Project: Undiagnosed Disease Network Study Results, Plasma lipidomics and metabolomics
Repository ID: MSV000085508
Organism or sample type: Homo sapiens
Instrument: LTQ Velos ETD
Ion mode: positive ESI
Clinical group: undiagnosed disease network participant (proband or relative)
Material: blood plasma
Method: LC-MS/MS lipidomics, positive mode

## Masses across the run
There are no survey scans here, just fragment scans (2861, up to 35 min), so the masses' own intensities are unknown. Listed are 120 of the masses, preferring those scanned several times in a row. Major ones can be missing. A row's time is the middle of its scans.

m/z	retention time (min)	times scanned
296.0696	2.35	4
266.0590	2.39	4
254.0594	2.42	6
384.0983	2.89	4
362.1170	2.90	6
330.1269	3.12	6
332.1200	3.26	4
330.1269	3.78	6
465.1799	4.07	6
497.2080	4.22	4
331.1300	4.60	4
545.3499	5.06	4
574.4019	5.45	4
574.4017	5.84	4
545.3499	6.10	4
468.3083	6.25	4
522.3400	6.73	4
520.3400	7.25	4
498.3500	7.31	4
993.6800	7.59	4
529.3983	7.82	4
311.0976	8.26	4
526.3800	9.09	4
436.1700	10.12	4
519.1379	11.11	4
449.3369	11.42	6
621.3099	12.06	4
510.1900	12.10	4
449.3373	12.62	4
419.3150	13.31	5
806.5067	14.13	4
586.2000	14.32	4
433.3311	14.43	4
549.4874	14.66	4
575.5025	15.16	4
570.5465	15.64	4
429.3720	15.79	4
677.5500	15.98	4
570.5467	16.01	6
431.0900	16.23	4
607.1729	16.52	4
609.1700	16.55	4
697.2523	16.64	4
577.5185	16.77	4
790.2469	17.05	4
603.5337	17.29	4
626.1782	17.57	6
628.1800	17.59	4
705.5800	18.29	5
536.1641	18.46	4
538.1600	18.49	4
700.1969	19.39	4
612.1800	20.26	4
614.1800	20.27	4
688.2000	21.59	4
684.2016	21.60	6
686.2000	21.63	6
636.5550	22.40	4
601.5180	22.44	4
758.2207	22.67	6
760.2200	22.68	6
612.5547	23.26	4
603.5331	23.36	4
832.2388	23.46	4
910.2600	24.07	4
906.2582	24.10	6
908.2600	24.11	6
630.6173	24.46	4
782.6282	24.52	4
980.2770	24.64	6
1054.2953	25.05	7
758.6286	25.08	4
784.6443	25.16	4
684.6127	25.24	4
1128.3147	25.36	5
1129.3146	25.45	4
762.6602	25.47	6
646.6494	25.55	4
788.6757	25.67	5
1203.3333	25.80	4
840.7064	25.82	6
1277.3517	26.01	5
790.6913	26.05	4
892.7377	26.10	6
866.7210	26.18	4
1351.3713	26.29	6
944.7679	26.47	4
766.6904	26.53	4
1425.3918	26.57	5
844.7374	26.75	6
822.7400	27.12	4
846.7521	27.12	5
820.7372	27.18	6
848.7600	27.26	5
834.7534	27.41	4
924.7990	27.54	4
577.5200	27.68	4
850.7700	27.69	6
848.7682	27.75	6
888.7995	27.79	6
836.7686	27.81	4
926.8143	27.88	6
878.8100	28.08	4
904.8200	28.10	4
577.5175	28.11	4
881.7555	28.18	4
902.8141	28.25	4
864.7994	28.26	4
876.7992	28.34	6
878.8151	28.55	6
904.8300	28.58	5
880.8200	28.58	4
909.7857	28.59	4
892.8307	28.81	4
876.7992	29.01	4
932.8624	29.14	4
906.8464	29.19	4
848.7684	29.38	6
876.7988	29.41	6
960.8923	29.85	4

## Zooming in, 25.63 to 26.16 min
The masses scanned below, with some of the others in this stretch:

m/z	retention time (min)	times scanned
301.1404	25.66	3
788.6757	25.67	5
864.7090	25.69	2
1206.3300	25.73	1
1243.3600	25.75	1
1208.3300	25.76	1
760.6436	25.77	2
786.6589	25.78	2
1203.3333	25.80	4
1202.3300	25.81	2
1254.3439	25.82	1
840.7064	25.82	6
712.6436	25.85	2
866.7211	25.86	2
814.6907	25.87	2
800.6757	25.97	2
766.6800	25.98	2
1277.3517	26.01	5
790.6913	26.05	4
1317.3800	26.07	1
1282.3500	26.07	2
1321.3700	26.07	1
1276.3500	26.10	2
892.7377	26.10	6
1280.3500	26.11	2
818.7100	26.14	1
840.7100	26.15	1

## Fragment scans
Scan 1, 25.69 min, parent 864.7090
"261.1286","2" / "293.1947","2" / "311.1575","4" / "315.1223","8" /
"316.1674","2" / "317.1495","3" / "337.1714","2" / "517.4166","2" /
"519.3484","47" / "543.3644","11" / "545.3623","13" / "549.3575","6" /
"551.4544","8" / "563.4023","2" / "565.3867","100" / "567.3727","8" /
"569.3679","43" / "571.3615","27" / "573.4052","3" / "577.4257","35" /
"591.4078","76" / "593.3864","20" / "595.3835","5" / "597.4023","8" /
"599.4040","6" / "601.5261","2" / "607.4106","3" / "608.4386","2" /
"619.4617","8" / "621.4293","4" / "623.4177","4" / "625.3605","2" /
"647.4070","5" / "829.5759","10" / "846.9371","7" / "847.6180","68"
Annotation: Best ion formula, uncertain: C55H94NO6+. This scan alone may not settle the call. Some main peaks are unassigned, so the spectrum may be mixed.

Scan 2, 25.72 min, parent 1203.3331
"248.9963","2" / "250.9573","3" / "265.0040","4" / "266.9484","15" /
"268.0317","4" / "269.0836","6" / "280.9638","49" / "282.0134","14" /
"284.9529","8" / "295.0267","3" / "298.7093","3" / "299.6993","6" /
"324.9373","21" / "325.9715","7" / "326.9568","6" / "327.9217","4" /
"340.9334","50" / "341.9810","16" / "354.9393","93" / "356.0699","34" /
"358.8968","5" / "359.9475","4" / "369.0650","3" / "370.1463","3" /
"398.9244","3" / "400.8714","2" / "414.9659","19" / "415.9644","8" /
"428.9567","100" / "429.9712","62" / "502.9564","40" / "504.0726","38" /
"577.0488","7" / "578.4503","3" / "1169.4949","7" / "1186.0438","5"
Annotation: Likely siloxane background ion. This scan alone may not settle the call. (p = 0.93)

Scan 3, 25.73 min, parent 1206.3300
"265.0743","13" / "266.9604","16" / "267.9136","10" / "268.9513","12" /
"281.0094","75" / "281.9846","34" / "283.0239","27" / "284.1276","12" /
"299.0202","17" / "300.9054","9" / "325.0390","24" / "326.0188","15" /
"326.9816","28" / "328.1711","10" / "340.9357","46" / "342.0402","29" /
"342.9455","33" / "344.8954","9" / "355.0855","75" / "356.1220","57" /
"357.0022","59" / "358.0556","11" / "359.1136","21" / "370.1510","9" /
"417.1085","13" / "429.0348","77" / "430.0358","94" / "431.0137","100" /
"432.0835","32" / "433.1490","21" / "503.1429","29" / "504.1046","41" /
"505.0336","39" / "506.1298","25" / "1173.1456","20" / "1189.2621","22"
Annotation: Likely siloxane background ion. This scan alone may not settle the call. (p = 0.93)

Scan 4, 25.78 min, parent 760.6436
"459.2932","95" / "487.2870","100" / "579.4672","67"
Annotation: The ion is C47H86NO6+. This scan alone may not settle the call. Some main peaks are unassigned, so the spectrum may be mixed.

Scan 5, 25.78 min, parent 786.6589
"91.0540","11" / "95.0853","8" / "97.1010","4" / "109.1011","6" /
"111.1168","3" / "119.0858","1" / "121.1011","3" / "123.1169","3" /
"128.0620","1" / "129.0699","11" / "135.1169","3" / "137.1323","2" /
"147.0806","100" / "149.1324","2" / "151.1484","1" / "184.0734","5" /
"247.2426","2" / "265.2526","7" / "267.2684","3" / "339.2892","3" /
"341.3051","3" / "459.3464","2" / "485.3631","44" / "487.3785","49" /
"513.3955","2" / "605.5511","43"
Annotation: Ion C49H88NO6+, likely [M+NH4]+ of C49H84O6; structure open. (p = 0.99).
Candidates for C49H84O6 [M+NH4]+, with the chance of each: CCCCCCCCC=CCCCCCCCC(=O)OC(COC(=O)CCCCCCCCCCCCCCCCC)COC(=O)CCCc1ccccc1 (in silico): 13% | CCCCCCCCC=CCCCCCCCC(=O)OCC(COC(=O)CCCCCCCCCCCCCCCCC)OC(=O)CCCc1ccccc1 (in silico): 3% | not listed: 84%
Assigned peaks: 605.5511: C39H73O4+ | 487.3785: C31H51O4+ | 485.3631: C31H49O4+ | 265.2526: C18H33O+ | 147.0806: C10H11O+ | 129.0699: C10H9+ | 109.1011: C8H13+ | 97.1010: C7H13+ | 95.0853: C7H11+ | 91.0540: C7H7+

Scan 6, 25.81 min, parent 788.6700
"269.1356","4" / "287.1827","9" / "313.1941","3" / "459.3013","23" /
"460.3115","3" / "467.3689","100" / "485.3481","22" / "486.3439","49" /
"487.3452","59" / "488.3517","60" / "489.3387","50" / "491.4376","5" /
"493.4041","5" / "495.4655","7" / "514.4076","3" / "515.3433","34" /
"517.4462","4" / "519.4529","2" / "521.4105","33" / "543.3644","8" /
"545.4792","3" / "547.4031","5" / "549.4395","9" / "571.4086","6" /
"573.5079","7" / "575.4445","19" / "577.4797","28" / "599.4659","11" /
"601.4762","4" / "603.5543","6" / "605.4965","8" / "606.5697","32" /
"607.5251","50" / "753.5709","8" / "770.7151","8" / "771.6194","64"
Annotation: Best ion formula, uncertain: C49H90NO6+. This scan alone may not settle the call. Some main peaks are unassigned, so the spectrum may be mixed.

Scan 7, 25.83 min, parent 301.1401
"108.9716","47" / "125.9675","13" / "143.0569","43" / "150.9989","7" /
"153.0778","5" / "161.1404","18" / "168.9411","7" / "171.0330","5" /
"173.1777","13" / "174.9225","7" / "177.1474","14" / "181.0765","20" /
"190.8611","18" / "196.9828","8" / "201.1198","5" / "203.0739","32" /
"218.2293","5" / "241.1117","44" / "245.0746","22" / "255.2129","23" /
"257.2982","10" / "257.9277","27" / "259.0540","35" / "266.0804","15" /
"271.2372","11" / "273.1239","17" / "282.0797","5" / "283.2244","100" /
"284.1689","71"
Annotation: Best ion formula, uncertain: C16H22NaO4+. This scan alone may not settle the call. Some main peaks are unassigned, so the spectrum may be mixed.

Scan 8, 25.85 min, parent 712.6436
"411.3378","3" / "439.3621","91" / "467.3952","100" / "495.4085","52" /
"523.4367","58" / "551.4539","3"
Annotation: The ion is C43H86NO6+.

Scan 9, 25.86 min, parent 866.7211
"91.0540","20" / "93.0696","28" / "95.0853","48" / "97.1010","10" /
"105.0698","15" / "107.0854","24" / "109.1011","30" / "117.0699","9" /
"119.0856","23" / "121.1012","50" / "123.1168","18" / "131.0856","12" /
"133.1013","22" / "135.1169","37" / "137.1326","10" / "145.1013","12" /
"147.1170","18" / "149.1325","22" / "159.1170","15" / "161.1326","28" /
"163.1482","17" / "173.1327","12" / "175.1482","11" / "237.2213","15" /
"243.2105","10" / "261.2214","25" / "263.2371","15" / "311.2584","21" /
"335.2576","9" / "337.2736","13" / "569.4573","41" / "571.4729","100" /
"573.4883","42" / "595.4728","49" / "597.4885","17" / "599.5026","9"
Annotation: Lipid: TG 52:7 (C55H92O6, [M+NH4]+). Only the total of carbons and double bonds is known.
Assigned peaks: 599.5026: C39H67O4+ | 597.4885: C39H65O4+ | 595.4728: C39H63O4+ | 573.4883: C37H65O4+ | 571.4729: C37H63O4+ | 569.4573: C37H61O4+ | 337.2736: C21H37O3+ | 335.2576: C21H35O3+ | 311.2584: C19H35O3+ | 263.2371: C18H31O+ | 261.2214: C18H29O+ | 243.2105: C18H27+ | 237.2213: C16H29O+ | 175.1482: C13H19+ | 173.1327: C13H17+ | 163.1482: C12H19+ | 161.1326: C12H17+ | 159.1170: C12H15+ | 149.1325: C11H17+ | 147.1170: C11H15+ | 145.1013: C11H13+ | 137.1326: C10H17+ | 135.1169: C10H15+ | 133.1013: C10H13+ | 131.0856: C10H11+ | 123.1168: C9H15+ | 121.1012: C9H13+ | 119.0856: C9H11+ | 117.0699: C9H9+ | 109.1011: C8H13+ | 107.0854: C8H11+ | 105.0698: C8H9+ | 97.1010: C7H13+ | 95.0853: C7H11+ | 93.0696: C7H9+ | 91.0540: C7H7+

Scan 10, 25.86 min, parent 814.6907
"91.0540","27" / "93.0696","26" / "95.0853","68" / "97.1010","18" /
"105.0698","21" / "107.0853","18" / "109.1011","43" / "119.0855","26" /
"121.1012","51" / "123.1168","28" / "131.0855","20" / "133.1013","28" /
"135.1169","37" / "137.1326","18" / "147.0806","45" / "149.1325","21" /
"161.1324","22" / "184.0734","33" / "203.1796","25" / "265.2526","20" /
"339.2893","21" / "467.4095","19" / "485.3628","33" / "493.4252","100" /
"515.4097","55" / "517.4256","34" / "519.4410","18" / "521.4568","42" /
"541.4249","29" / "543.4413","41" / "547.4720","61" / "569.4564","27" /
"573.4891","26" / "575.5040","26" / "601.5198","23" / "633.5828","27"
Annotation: [M+NH4]+ of TG 48:5, C51H88O6 (rule-based lipid annotation). Sum composition; the individual chains are not resolved.
Assigned peaks: 633.5828: C41H77O4+ | 601.5198: C39H69O4+ | 575.5040: C37H67O4+ | 573.4891: C37H65O4+ | 569.4564: C37H61O4+ | 547.4720: C35H63O4+ | 543.4413: C35H59O4+ | 541.4249: C35H57O4+ | 521.4568: C33H61O4+ | 519.4410: C33H59O4+ | 517.4256: C33H57O4+ | 515.4097: C33H55O4+ | 493.4252: C31H57O4+ | 485.3628: C31H49O4+ | 467.4095: C29H55O4+ | 339.2893: C21H39O3+ | 265.2526: C18H33O+ | 203.1796: C15H23+ | 161.1324: C12H17+ | 149.1325: C11H17+ | 147.0806: C10H11O+ | 137.1326: C10H17+ | 135.1169: C10H15+ | 133.1013: C10H13+ | 131.0855: C10H11+ | 123.1168: C9H15+ | 121.1012: C9H13+ | 119.0855: C9H11+ | 109.1011: C8H13+ | 107.0853: C8H11+ | 105.0698: C8H9+ | 97.1010: C7H13+ | 95.0853: C7H11+ | 93.0696: C7H9+ | 91.0540: C7H7+

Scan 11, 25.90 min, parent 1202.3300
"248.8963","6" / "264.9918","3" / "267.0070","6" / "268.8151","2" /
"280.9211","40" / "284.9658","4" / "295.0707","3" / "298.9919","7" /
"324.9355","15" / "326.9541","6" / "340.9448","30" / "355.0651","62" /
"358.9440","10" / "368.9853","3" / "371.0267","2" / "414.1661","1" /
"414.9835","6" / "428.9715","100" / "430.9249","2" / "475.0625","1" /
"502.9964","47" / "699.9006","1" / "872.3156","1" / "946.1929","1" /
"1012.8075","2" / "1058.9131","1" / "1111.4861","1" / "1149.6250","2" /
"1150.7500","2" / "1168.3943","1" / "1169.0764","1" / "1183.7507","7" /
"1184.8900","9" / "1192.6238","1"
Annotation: Likely siloxane background ion. This scan alone may not settle the call. (p = 0.93)

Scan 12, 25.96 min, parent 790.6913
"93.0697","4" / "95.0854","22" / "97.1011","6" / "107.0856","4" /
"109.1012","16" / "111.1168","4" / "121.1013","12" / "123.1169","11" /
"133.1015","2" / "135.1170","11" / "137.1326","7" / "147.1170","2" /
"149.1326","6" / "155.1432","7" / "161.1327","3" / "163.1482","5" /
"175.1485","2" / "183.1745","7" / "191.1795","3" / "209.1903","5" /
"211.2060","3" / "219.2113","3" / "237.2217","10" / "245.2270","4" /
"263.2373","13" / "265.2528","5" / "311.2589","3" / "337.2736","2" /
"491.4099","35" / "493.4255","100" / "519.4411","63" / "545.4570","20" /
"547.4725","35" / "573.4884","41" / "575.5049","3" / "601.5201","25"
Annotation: [M+NH4]+ of TG 46:3, C49H88O6 (rule-based lipid annotation).
Assigned peaks: 601.5201: C39H69O4+ | 573.4884: C37H65O4+ | 547.4725: C35H63O4+ | 545.4570: C35H61O4+ | 519.4411: C33H59O4+ | 493.4255: C31H57O4+ | 491.4099: C31H55O4+ | 265.2528: C18H33O+ | 263.2373: C18H31O+ | 245.2270: C18H29+ | 237.2217: C16H29O+ | 209.1903: C14H25O+ | 183.1745: C12H23O+ | 163.1482: C12H19+ | 155.1432: C10H19O+ | 149.1326: C11H17+ | 137.1326: C10H17+ | 135.1170: C10H15+ | 123.1169: C9H15+ | 121.1013: C9H13+ | 111.1168: C8H15+ | 109.1012: C8H13+ | 97.1011: C7H13+ | 95.0854: C7H11+ | 93.0697: C7H9+

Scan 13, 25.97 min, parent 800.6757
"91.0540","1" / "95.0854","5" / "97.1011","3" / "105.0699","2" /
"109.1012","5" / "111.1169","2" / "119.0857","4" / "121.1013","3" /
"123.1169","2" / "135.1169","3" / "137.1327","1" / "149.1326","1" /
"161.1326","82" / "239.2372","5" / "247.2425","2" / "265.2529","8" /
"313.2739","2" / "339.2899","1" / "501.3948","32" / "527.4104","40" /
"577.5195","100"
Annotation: Best ion formula, uncertain: C50H90NO6+.
Assigned peaks: 577.5195: C37H69O4+ | 527.4104: C34H55O4+ | 501.3948: C32H53O4+ | 265.2529: C18H33O+ | 239.2372: C16H31O+ | 161.1326: C12H17+ | 119.0857: C9H11+ | 109.1012: C8H13+ | 95.0854: C7H11+

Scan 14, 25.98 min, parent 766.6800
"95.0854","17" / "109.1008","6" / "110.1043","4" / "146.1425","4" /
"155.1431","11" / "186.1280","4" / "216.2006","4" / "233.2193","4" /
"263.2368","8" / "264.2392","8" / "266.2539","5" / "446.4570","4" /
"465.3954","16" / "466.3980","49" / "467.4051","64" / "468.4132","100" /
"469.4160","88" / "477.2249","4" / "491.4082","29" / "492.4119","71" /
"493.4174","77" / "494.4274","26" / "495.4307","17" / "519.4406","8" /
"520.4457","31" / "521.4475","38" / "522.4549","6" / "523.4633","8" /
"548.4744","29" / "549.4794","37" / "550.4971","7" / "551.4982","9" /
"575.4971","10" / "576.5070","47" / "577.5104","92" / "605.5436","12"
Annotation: Best ion formula, uncertain: C47H90NO6+. The selected precursor is its M+2 isotope peak.

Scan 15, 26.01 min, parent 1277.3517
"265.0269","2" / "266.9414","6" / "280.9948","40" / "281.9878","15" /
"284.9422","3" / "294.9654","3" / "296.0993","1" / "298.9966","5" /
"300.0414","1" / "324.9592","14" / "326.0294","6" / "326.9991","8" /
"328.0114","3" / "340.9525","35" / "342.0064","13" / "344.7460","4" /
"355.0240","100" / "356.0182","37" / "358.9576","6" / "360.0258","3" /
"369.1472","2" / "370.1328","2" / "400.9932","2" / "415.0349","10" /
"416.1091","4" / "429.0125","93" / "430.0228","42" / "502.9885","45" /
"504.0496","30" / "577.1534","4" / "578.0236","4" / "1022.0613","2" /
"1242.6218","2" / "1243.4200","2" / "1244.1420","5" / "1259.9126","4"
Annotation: Likely siloxane background ion. This scan alone may not settle the call. (p = 0.93)

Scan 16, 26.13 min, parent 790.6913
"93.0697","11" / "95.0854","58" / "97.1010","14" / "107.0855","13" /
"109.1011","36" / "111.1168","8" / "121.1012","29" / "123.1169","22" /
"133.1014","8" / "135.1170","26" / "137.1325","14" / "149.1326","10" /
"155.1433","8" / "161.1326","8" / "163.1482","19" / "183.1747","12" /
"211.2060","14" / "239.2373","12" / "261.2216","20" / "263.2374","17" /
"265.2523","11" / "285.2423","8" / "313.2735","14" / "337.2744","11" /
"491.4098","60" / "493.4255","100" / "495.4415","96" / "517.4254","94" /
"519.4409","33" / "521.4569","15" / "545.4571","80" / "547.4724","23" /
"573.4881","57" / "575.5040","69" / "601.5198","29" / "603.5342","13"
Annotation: Level 3: TG 46:3 | C49H88O6 | [M+NH4]+.
Assigned peaks: 603.5342: C39H71O4+ | 601.5198: C39H69O4+ | 575.5040: C37H67O4+ | 573.4881: C37H65O4+ | 547.4724: C35H63O4+ | 545.4571: C35H61O4+ | 521.4569: C33H61O4+ | 519.4409: C33H59O4+ | 517.4254: C33H57O4+ | 495.4415: C31H59O4+ | 493.4255: C31H57O4+ | 491.4098: C31H55O4+ | 337.2744: C21H37O3+ | 313.2735: C19H37O3+ | 285.2423: C17H33O3+ | 265.2523: C18H33O+ | 263.2374: C18H31O+ | 261.2216: C18H29O+ | 239.2373: C16H31O+ | 211.2060: C14H27O+ | 183.1747: C12H23O+ | 163.1482: C12H19+ | 161.1326: C12H17+ | 155.1433: C10H19O+ | 149.1326: C11H17+ | 137.1325: C10H17+ | 135.1170: C10H15+ | 133.1014: C10H13+ | 123.1169: C9H15+ | 121.1012: C9H13+ | 111.1168: C8H15+ | 109.1011: C8H13+ | 107.0855: C8H11+ | 97.1010: C7H13+ | 95.0854: C7H11+ | 93.0697: C7H9+

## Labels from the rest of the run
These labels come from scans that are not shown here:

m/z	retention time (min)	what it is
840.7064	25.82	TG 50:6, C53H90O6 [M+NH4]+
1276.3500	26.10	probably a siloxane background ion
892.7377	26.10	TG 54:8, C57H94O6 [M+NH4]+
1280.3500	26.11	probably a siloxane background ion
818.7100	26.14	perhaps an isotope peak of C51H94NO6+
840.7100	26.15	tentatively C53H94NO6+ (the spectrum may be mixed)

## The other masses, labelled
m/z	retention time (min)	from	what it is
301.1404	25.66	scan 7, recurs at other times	tentatively C16H22NaO4+ (the spectrum may be mixed) (perhaps background, or a peak's tail)
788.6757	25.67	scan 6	tentatively C49H90NO6+ (the spectrum may be mixed)
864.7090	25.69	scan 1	tentatively C55H94NO6+ (the spectrum may be mixed)
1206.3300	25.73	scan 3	probably a siloxane background ion
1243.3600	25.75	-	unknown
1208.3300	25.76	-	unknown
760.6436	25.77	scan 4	probably C47H86NO6+ (the spectrum may be mixed)
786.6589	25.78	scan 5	probably C49H84O6 [M+NH4]+
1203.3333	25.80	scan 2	probably a siloxane background ion
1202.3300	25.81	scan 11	probably a siloxane background ion
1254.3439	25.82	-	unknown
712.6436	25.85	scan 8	probably C43H86NO6+
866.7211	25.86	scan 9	TG 52:7, C55H92O6 [M+NH4]+
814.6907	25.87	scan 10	TG 48:5, C51H88O6 [M+NH4]+
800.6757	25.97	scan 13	tentatively C50H90NO6+
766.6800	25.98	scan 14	perhaps an isotope peak of C47H90NO6+
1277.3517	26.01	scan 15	probably a siloxane background ion
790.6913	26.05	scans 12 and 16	TG 46:3, C49H88O6 [M+NH4]+
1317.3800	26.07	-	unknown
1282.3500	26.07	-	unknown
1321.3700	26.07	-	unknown